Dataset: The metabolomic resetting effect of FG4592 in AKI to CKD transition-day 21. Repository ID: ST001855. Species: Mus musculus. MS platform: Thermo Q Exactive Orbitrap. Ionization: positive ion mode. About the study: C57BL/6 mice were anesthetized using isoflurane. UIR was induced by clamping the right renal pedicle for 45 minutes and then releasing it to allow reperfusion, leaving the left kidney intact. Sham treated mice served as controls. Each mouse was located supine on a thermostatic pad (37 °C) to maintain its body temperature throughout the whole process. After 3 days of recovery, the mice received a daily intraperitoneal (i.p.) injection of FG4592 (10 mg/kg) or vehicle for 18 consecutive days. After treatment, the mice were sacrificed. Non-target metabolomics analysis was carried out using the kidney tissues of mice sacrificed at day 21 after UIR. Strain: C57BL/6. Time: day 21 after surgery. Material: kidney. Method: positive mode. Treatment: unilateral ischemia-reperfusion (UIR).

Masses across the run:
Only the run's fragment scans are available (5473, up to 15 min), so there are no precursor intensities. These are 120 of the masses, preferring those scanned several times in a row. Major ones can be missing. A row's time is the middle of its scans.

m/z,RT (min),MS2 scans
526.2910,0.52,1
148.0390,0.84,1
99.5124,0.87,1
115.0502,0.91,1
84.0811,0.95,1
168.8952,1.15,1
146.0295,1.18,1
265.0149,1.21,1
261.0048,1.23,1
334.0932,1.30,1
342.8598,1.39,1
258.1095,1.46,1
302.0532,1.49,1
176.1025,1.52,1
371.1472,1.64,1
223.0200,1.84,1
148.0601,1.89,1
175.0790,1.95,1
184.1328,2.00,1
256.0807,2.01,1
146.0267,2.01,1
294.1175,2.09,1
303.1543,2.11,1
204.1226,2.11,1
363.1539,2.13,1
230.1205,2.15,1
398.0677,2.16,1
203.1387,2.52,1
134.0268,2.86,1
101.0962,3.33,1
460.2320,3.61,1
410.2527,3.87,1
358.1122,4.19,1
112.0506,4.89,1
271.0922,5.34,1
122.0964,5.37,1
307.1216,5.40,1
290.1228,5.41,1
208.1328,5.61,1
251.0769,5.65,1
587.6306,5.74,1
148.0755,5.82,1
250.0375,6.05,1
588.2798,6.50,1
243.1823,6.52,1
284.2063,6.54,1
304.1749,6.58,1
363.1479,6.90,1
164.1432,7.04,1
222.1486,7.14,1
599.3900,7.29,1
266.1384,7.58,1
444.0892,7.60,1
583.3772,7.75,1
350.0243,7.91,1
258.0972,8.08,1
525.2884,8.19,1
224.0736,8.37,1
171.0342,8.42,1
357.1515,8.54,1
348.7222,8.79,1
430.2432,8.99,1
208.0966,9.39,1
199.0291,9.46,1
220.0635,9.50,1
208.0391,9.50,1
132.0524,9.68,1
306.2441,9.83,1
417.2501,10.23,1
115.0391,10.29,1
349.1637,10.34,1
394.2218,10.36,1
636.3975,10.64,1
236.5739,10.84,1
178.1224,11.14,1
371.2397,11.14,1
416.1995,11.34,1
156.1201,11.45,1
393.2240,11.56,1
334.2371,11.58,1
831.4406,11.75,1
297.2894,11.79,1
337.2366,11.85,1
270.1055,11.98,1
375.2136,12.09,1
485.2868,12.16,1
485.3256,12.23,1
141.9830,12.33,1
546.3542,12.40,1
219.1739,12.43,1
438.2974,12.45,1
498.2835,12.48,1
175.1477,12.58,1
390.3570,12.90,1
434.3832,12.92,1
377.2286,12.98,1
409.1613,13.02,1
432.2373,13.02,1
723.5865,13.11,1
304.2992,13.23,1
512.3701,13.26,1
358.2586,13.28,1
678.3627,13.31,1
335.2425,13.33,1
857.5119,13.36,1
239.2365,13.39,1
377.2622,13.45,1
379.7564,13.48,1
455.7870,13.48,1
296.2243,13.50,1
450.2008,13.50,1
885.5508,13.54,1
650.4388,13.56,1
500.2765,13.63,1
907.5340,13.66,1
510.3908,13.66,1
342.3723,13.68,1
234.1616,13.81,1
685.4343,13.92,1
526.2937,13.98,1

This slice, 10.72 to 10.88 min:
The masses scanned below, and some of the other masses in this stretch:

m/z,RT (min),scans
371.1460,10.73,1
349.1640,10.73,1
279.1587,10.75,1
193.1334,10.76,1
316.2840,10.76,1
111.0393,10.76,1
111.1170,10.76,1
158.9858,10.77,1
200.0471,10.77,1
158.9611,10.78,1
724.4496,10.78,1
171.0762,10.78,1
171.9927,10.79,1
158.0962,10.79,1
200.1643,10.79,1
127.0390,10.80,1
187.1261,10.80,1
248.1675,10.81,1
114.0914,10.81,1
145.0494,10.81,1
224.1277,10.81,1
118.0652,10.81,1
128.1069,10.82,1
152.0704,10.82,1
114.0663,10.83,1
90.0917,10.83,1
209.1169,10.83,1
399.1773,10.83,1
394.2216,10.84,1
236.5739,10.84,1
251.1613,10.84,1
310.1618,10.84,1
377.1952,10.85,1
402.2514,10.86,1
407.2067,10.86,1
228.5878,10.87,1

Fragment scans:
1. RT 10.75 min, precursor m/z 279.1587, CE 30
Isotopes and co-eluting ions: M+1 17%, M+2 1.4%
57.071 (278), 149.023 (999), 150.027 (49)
[M+H]+ of C16H22O4; a weak lead is Dibutyl phthalate, CCCCOC(=O)c1ccccc1C(=O)OCCCC or something close to it. Confidence 0.55. Likely class: Benzene and substituted derivatives.
Annotated peaks:
m/z 149.023 C8H5O3+
m/z 57.071 C4H9+

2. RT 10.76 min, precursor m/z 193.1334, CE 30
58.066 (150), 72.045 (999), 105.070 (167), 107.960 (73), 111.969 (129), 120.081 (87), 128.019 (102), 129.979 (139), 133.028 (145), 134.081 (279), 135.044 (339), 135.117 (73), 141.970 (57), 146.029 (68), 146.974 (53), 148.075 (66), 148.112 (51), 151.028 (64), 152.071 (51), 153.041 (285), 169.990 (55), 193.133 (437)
Likely formula C11H16N2O ([M+H]+, ion C11H17N2O+). The spectrum may be mixed.

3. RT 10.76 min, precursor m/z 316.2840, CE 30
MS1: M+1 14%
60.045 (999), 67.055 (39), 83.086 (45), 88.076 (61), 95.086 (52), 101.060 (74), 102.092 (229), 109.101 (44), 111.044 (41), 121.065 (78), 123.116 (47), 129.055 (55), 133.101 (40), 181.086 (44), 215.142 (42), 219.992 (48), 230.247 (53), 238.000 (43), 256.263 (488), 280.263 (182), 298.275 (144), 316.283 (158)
Likely formula C18H37NO3 ([M+H]+, ion C18H38NO3+). Confidence 0.78.
Annotated peaks:
m/z 316.283 precursor
m/z 298.275 C18H36NO2+ (H2O lost)
m/z 280.263 C18H34NO+ (2 H2O lost)
m/z 256.263 C16H34NO+ (C2H4O2 lost)
m/z 133.101 C10H13+
m/z 129.055 C6H9O3+
m/z 123.116 C9H15+
m/z 121.065 C8H9O+
m/z 111.044 C6H7O2+
m/z 109.101 C8H13+
m/z 102.092 C5H12NO+
m/z 101.060 C5H9O2+
m/z 95.086 C7H11+
m/z 88.076 C4H10NO+
m/z 83.086 C6H11+
m/z 60.045 C2H6NO+

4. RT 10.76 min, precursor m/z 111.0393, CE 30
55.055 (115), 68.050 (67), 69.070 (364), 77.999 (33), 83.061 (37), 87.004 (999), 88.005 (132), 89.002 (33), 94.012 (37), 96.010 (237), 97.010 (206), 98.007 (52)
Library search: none. No formula scored well. The spectrum may be mixed.

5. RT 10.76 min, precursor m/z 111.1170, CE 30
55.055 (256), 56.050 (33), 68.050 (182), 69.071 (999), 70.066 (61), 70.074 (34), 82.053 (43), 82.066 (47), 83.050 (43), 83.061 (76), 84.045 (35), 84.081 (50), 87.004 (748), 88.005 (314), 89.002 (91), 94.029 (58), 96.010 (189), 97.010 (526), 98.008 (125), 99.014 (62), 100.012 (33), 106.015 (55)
Ion formula probably C8H15+. Much of the strong signal is not assigned to this ion. The spectrum may be mixed.

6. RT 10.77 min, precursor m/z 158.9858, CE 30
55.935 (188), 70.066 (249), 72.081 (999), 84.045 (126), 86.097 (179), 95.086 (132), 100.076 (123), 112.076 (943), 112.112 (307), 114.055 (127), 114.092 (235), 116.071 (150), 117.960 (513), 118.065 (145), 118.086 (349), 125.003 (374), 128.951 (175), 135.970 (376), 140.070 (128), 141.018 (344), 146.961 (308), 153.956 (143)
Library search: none. No formula scored well. The spectrum may be mixed.

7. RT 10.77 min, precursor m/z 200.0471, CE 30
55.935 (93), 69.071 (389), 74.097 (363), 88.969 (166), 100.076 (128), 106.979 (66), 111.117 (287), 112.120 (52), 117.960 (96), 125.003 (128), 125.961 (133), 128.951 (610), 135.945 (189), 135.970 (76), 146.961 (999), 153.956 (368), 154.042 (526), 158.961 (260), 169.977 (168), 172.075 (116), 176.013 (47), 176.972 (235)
Likely formula C9H10ClNO2 ([M+H]+, ion C9H11ClNO2+). Much of the strong signal is not assigned to this ion. The spectrum may be mixed.

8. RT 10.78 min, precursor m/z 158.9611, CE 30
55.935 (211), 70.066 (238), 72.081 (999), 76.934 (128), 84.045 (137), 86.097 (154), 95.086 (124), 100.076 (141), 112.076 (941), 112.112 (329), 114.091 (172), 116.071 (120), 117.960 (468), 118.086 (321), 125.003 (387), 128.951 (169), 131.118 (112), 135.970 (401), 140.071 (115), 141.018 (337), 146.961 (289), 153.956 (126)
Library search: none. No formula scored well. Neutral losses: CH2O to 128.951.

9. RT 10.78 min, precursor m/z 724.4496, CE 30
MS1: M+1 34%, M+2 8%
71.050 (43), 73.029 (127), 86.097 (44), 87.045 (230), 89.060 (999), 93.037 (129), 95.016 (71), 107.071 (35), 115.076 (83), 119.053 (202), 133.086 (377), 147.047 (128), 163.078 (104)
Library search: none. No formula scored well. Low-mass fragments fit 133.086 C6H13O3+, 115.076 C6H11O2+, 89.060 C4H9O2+, 87.045 C4H7O2+, 73.029 C3H5O2+.

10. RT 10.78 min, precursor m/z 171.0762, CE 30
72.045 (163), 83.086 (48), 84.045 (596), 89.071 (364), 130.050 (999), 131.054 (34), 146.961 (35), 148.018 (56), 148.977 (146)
Tentatively Aceglutamide, CC(=O)NC(CCC(N)=O)C(=O)O (C7H12N2O4, [M+H-H2O]+). Confidence 0.55. The spectrum may be mixed.
Candidates for C7H12N2O4 [M+H-H2O]+, with the chance of each:
Aceglutamide, CC(=O)NC(CCC(N)=O)C(=O)O, p=0.55
other, p=0.45
Annotated peaks:
m/z 130.050 C5H8NO3+ (C2H3N lost)
m/z 89.071 C3H9N2O+ (C4H2O2 lost)
m/z 84.045 C4H6NO+ (C3H5NO2 lost)
m/z 83.086 C6H11+ (CN2O3 lost)
m/z 72.045 C3H6NO+ (C4H5NO2 lost)

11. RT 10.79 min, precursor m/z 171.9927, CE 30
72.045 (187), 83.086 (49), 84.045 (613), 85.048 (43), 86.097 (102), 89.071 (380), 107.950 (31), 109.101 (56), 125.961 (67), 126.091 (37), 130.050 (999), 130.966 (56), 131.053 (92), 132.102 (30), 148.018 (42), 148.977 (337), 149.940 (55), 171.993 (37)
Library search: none. No formula scored well. The spectrum may be mixed.

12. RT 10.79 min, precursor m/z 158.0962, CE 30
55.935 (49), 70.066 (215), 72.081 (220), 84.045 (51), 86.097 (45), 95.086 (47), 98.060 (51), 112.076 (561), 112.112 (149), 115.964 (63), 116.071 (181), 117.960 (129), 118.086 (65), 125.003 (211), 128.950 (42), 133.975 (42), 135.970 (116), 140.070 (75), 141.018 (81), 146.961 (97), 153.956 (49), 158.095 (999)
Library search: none. No formula scored well. Low-mass fragments fit 95.086 C7H11+, 70.066 C4H8N+. The spectrum may be mixed.

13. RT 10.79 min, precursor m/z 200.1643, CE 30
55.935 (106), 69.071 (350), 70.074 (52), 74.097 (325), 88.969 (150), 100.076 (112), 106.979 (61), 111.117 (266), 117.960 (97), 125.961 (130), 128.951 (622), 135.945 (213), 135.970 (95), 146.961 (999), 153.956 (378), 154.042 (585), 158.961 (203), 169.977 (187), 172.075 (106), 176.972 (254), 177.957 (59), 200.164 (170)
Ion formula probably C11H22NO2+. Much of the strong signal is not assigned to this ion. The spectrum may be mixed.

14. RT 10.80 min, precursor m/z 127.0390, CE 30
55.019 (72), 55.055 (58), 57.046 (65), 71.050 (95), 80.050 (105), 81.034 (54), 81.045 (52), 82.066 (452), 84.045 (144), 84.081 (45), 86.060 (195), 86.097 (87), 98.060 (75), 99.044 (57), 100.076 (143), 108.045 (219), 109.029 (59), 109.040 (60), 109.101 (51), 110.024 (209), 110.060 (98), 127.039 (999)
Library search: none. No formula scored well. Low-mass fragments fit 109.029 C6H5O2+, 99.044 C5H7O2+, 81.045 C4H5N2+, 81.034 C5H5O+, 71.050 C4H7O+. The spectrum may be mixed.

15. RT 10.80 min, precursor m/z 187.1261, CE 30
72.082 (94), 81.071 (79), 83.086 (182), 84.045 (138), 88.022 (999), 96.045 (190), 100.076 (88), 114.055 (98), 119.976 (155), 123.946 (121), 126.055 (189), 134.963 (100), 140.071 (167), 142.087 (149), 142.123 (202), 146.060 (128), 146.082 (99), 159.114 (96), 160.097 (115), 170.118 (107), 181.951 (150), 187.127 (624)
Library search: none. No formula scored well. Low-mass fragments fit 83.086 C6H11+, 81.071 C6H9+. The spectrum may be mixed.

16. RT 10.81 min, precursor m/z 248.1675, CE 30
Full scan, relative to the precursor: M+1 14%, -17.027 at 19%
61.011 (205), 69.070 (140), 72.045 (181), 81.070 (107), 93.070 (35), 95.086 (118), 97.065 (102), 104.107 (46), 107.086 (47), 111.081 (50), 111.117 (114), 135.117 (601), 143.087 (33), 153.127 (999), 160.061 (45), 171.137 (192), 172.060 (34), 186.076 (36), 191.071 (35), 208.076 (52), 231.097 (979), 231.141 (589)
Composition C12H26NO2S+; not identified further. This ion alone may not settle the call. Confidence 0.97.
Annotated peaks:
m/z 153.127 C10H17O+
m/z 135.117 C10H15+
m/z 111.117 C8H15+
m/z 111.081 C7H11O+
m/z 107.086 C8H11+
m/z 97.065 C6H9O+
m/z 95.086 C7H11+
m/z 81.070 C6H9+
m/z 69.070 C5H9+
m/z 61.011 C2H5S+

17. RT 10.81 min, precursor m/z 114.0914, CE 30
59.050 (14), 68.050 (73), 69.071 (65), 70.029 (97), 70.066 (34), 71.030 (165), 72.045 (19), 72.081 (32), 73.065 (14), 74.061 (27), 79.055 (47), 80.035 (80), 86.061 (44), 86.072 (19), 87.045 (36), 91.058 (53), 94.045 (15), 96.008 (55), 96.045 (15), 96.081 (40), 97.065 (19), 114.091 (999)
Likely formula C6H11NO ([M+H]+, ion C6H12NO+). Confidence 0.72. The spectrum may be mixed.
Annotated peaks:
m/z 114.091 precursor
m/z 97.065 C6H9O+ (NH3 lost)
m/z 96.081 C6H10N+ (H2O lost)
m/z 86.061 C4H8NO+ (C2H4 lost)
m/z 79.055 C6H7+ (H2O + NH3 lost)
m/z 74.061 C3H8NO+ (C3H4 lost)
m/z 73.065 C4H9O+ (C2H3N lost)
m/z 72.081 C4H10N+ (C2H2O lost)
m/z 72.045 C3H6NO+ (C3H6 lost)
m/z 70.066 C4H8N+ (C2H4O lost)
m/z 70.029 C3H4NO+ (C3H8 lost)
m/z 69.071 C5H9+ (CH3NO lost)
m/z 68.050 C4H6N+ (C2H6O lost)
m/z 59.050 C3H7O+ (C3H5N lost)

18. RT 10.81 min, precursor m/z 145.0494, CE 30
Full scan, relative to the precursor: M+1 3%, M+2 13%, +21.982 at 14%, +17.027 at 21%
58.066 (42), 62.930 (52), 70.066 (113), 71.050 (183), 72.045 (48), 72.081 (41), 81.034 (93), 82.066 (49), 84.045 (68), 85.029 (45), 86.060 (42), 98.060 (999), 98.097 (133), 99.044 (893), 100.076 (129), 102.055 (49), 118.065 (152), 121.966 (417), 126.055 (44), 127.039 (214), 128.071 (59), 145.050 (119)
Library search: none. No formula scored well. Neutral losses: H2O to 127.039, CH2O2 to 99.044, C2H2O3 to 71.050. Low-mass fragments fit 127.039 C6H7O3+, 99.044 C5H7O2+, 84.045 C4H6NO+, 81.034 C5H5O+, 71.050 C4H7O+.

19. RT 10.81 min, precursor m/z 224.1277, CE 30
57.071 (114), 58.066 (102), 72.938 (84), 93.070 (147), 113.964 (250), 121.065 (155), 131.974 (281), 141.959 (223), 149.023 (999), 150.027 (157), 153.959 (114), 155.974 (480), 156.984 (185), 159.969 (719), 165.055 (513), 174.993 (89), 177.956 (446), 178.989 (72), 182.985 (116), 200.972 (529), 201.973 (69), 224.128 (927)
Ion formula probably C12H18NO3+. Much of the strong signal is not assigned to this ion. The spectrum may be mixed.

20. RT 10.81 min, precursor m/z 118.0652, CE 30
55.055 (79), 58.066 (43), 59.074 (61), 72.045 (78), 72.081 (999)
Composition C8H8N+; not identified further. Much of the strong signal is not assigned to this ion. The spectrum may be mixed.

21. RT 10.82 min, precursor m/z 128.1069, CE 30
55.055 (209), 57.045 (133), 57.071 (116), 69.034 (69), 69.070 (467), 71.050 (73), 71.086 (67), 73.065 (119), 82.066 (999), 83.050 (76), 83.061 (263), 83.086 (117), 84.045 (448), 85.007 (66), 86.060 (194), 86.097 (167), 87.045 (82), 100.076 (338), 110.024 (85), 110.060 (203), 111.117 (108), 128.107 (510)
Likely formula C7H13NO ([M+H]+, ion C7H14NO+). Confidence 0.76. The spectrum may be mixed.
Annotated peaks:
m/z 128.107 precursor
m/z 100.076 C5H10NO+ (C2H4 lost)
m/z 86.097 C5H12N+ (C2H2O lost)
m/z 86.060 C4H8NO+ (C3H6 lost)
m/z 84.045 C4H6NO+ (C3H8 lost)
m/z 83.086 C6H11+ (CH3NO lost)
m/z 83.050 C5H7O+ (C2H7N lost)
m/z 82.066 C5H8N+ (C2H6O lost)
m/z 73.065 C4H9O+ (C3H5N lost)
m/z 71.086 C5H11+ (C2H3NO lost)
m/z 71.050 C4H7O+ (C3H7N lost)
m/z 69.070 C5H9+ (C2H5NO lost)
m/z 69.034 C4H5O+ (C3H9N lost)
m/z 57.071 C4H9+ (C3H5NO lost)
m/z 55.055 C4H7+ (C3H7NO lost)

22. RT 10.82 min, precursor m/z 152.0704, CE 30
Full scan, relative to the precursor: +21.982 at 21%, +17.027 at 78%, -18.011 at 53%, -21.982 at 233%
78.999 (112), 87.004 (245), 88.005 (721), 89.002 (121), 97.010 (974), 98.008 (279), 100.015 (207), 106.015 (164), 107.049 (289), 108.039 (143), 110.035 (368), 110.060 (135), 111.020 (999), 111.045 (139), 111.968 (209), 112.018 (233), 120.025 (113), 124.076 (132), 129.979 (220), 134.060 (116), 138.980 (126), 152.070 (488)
Likely formula C8H9NO2 ([M+H]+, ion C8H10NO2+).

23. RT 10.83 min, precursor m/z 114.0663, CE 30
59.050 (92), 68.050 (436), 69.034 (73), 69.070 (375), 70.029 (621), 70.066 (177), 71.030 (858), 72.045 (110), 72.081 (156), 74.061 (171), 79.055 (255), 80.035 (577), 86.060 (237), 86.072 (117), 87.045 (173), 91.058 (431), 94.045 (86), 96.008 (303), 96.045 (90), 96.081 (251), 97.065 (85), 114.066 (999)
Ion formula probably C4H8N3O+. The call may need more than this one scan. The spectrum may be mixed.

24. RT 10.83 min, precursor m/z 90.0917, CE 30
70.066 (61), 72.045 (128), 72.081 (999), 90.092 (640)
[M+H]+ of C4H11NO, probably Dimethylethanolamine, CN(C)CCO. Confidence 0.77. Likely class: Organonitrogen compounds. The spectrum may be mixed.
Candidates for C4H11NO [M+H]+, with the chance of each:
Dimethylethanolamine, CN(C)CCO, p=0.77
other, p=0.23
Annotated peaks:
m/z 90.092 precursor
m/z 72.081 C4H10N+ (H2O lost)

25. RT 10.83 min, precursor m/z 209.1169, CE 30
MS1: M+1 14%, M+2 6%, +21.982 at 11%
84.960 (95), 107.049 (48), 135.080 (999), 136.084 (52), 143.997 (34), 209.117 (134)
Composition C12H17O3+; not identified further. This scan alone may not settle the call. Confidence 0.97.
Annotated peaks:
m/z 209.117 precursor
m/z 135.080 C9H11O+ (C3H6O2 lost)
m/z 107.049 C7H7O+

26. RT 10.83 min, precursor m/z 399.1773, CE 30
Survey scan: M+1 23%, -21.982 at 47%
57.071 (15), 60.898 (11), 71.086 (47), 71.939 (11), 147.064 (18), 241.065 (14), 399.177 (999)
Ion formula probably C21H28NaO6+. Confidence 0.77.
Candidates for C21H28O6 [M+Na]+, with the chance of each:
CCC(C)(C)C(=O)Oc1ccc(C(=O)OCC2CCC3OC3C2)cc1OC, p=0.12
other, p=0.88
Annotated peaks:
m/z 399.177 precursor
m/z 71.086 C5H11+
m/z 57.071 C4H9+

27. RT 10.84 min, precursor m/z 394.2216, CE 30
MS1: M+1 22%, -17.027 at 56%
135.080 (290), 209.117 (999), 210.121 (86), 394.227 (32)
[M+NH4]+ of C21H28O6: Bisphenol A bis(2,3-dihydroxypropyl) ether, CC(C)(c1ccc(OCC(O)CO)cc1)c1ccc(OCC(O)CO)cc1. Confidence 0.90. Likely class: Benzene and substituted derivatives.
Candidates for C21H28O6 [M+NH4]+, with the chance of each:
Bisphenol A bis(2,3-dihydroxypropyl) ether, CC(C)(c1ccc(OCC(O)CO)cc1)c1ccc(OCC(O)CO)cc1, p=0.90
other, p=0.10
Annotated peaks:
m/z 394.227 precursor
m/z 209.117 C12H17O3+
m/z 135.080 C9H11O+

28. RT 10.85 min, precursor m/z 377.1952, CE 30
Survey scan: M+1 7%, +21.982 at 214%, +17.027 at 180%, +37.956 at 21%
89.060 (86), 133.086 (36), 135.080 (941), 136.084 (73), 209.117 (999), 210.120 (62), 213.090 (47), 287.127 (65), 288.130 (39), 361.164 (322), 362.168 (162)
Comes out with scan 27, and together they fit one molecule, C21H28O6, as [M+NH4]+ there and [M+H]+ here. [M+H]+ of C21H28O6, probably Bisphenol A bis(2,3-dihydroxypropyl) ether, CC(C)(c1ccc(OCC(O)CO)cc1)c1ccc(OCC(O)CO)cc1. Confidence 0.82. Likely class: Benzene and substituted derivatives.
Candidates for C21H28O6 [M+H]+, with the chance of each:
Bisphenol A bis(2,3-dihydroxypropyl) ether, CC(C)(c1ccc(OCC(O)CO)cc1)c1ccc(OCC(O)CO)cc1, p=0.82
other, p=0.18
Annotated peaks:
m/z 361.164 C20H25O6+ (CH4 lost)
m/z 287.127 C17H19O4+ (C4H10O2 lost)
m/z 213.090 C14H13O2+
m/z 209.117 C12H17O3+
m/z 135.080 C9H11O+

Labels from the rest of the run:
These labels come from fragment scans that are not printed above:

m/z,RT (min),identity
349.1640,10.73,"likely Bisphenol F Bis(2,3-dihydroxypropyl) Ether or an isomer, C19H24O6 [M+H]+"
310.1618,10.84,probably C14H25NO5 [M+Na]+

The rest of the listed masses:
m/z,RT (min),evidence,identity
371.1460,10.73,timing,"probably [M+Na]+ of the molecule that gives 349.1640 (likely Bisphenol F Bis(2,3-dihydroxypropyl) Ether or an isomer)"
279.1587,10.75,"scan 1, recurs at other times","tentatively Dibutyl phthalate or an isomer, C16H22O4 [M+H]+, usually a lab contaminant (perhaps background, or a peak's tail)"
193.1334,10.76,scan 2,probably C11H16N2O [M+H]+ (the spectrum may be mixed)
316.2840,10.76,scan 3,probably C18H37NO3 [M+H]+
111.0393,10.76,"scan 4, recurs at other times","unknown (perhaps background, or a peak's tail)"
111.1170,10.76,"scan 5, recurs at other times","tentatively C8H15+ (the spectrum may be mixed) (perhaps background, or a peak's tail)"
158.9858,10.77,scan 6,unknown
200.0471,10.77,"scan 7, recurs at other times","probably C9H10ClNO2 [M+H]+ (the spectrum may be mixed) (perhaps background, or a peak's tail)"
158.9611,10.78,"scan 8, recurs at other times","unknown (perhaps background, or a peak's tail)"
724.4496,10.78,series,"likely a PEG-type polymer or detergent, one of a series 44.026 Da apart in neutral mass"
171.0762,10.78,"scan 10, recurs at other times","tentatively Aceglutamide, C7H12N2O4 [M+H-H2O]+ (the spectrum may be mixed) (perhaps background, or a peak's tail)"
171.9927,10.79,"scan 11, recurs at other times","unknown (perhaps background, or a peak's tail)"
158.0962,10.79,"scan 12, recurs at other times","unknown (perhaps background, or a peak's tail)"
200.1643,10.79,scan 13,tentatively C11H22NO2+ (the spectrum may be mixed)
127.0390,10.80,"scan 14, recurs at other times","unknown (perhaps background, or a peak's tail)"
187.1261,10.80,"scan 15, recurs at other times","unknown (perhaps background, or a peak's tail)"
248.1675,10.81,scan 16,probably C12H26NO2S+
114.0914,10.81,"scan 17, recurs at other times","probably C6H11NO [M+H]+ (the spectrum may be mixed) (perhaps background, or a peak's tail)"
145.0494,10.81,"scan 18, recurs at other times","unknown (perhaps background, or a peak's tail)"
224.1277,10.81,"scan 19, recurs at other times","tentatively C12H18NO3+ (the spectrum may be mixed) (perhaps background, or a peak's tail)"
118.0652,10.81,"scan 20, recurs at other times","probably C8H8N+ (the spectrum may be mixed) (perhaps background, or a peak's tail)"
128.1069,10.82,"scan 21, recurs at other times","probably C7H13NO [M+H]+ (the spectrum may be mixed) (perhaps background, or a peak's tail)"
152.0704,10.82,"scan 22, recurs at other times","probably C8H9NO2 [M+H]+ (perhaps background, or a peak's tail)"
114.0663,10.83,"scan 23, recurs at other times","tentatively C4H8N3O+ (the spectrum may be mixed) (perhaps background, or a peak's tail)"
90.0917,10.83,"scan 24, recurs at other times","likely Dimethylethanolamine, C4H11NO [M+H]+ (the spectrum may be mixed) (perhaps background, or a peak's tail)"
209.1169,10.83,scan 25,probably C12H17O3+
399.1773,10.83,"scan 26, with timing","probably [M+Na]+ of the molecule that gives 377.1952 (likely Bisphenol A bis(2,3-dihydroxypropyl) ether), usually a lab contaminant"
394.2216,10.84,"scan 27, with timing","probably [M+NH4]+ of the molecule that gives 377.1952 (likely Bisphenol A bis(2,3-dihydroxypropyl) ether), usually a lab contaminant"
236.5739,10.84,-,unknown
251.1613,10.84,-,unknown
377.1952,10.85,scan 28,"likely Bisphenol A bis(2,3-dihydroxypropyl) ether, C21H28O6 [M+H]+, usually a lab contaminant"
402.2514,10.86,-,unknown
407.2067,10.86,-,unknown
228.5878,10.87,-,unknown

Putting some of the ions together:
- At 10.73 min, 2 masses probably come from one molecule, likely Bisphenol F Bis(2,3-dihydroxypropyl) Ether or an isomer (C19H24O6): 349.1640 [M+H]+ and 371.1460 [M+Na]+.
- At 10.85 min, 3 masses probably come from one molecule, likely Bisphenol A bis(2,3-dihydroxypropyl) ether (C21H28O6), usually a lab contaminant: 377.1952 [M+H]+, 399.1773 [M+Na]+ and 394.2216 [M+NH4]+.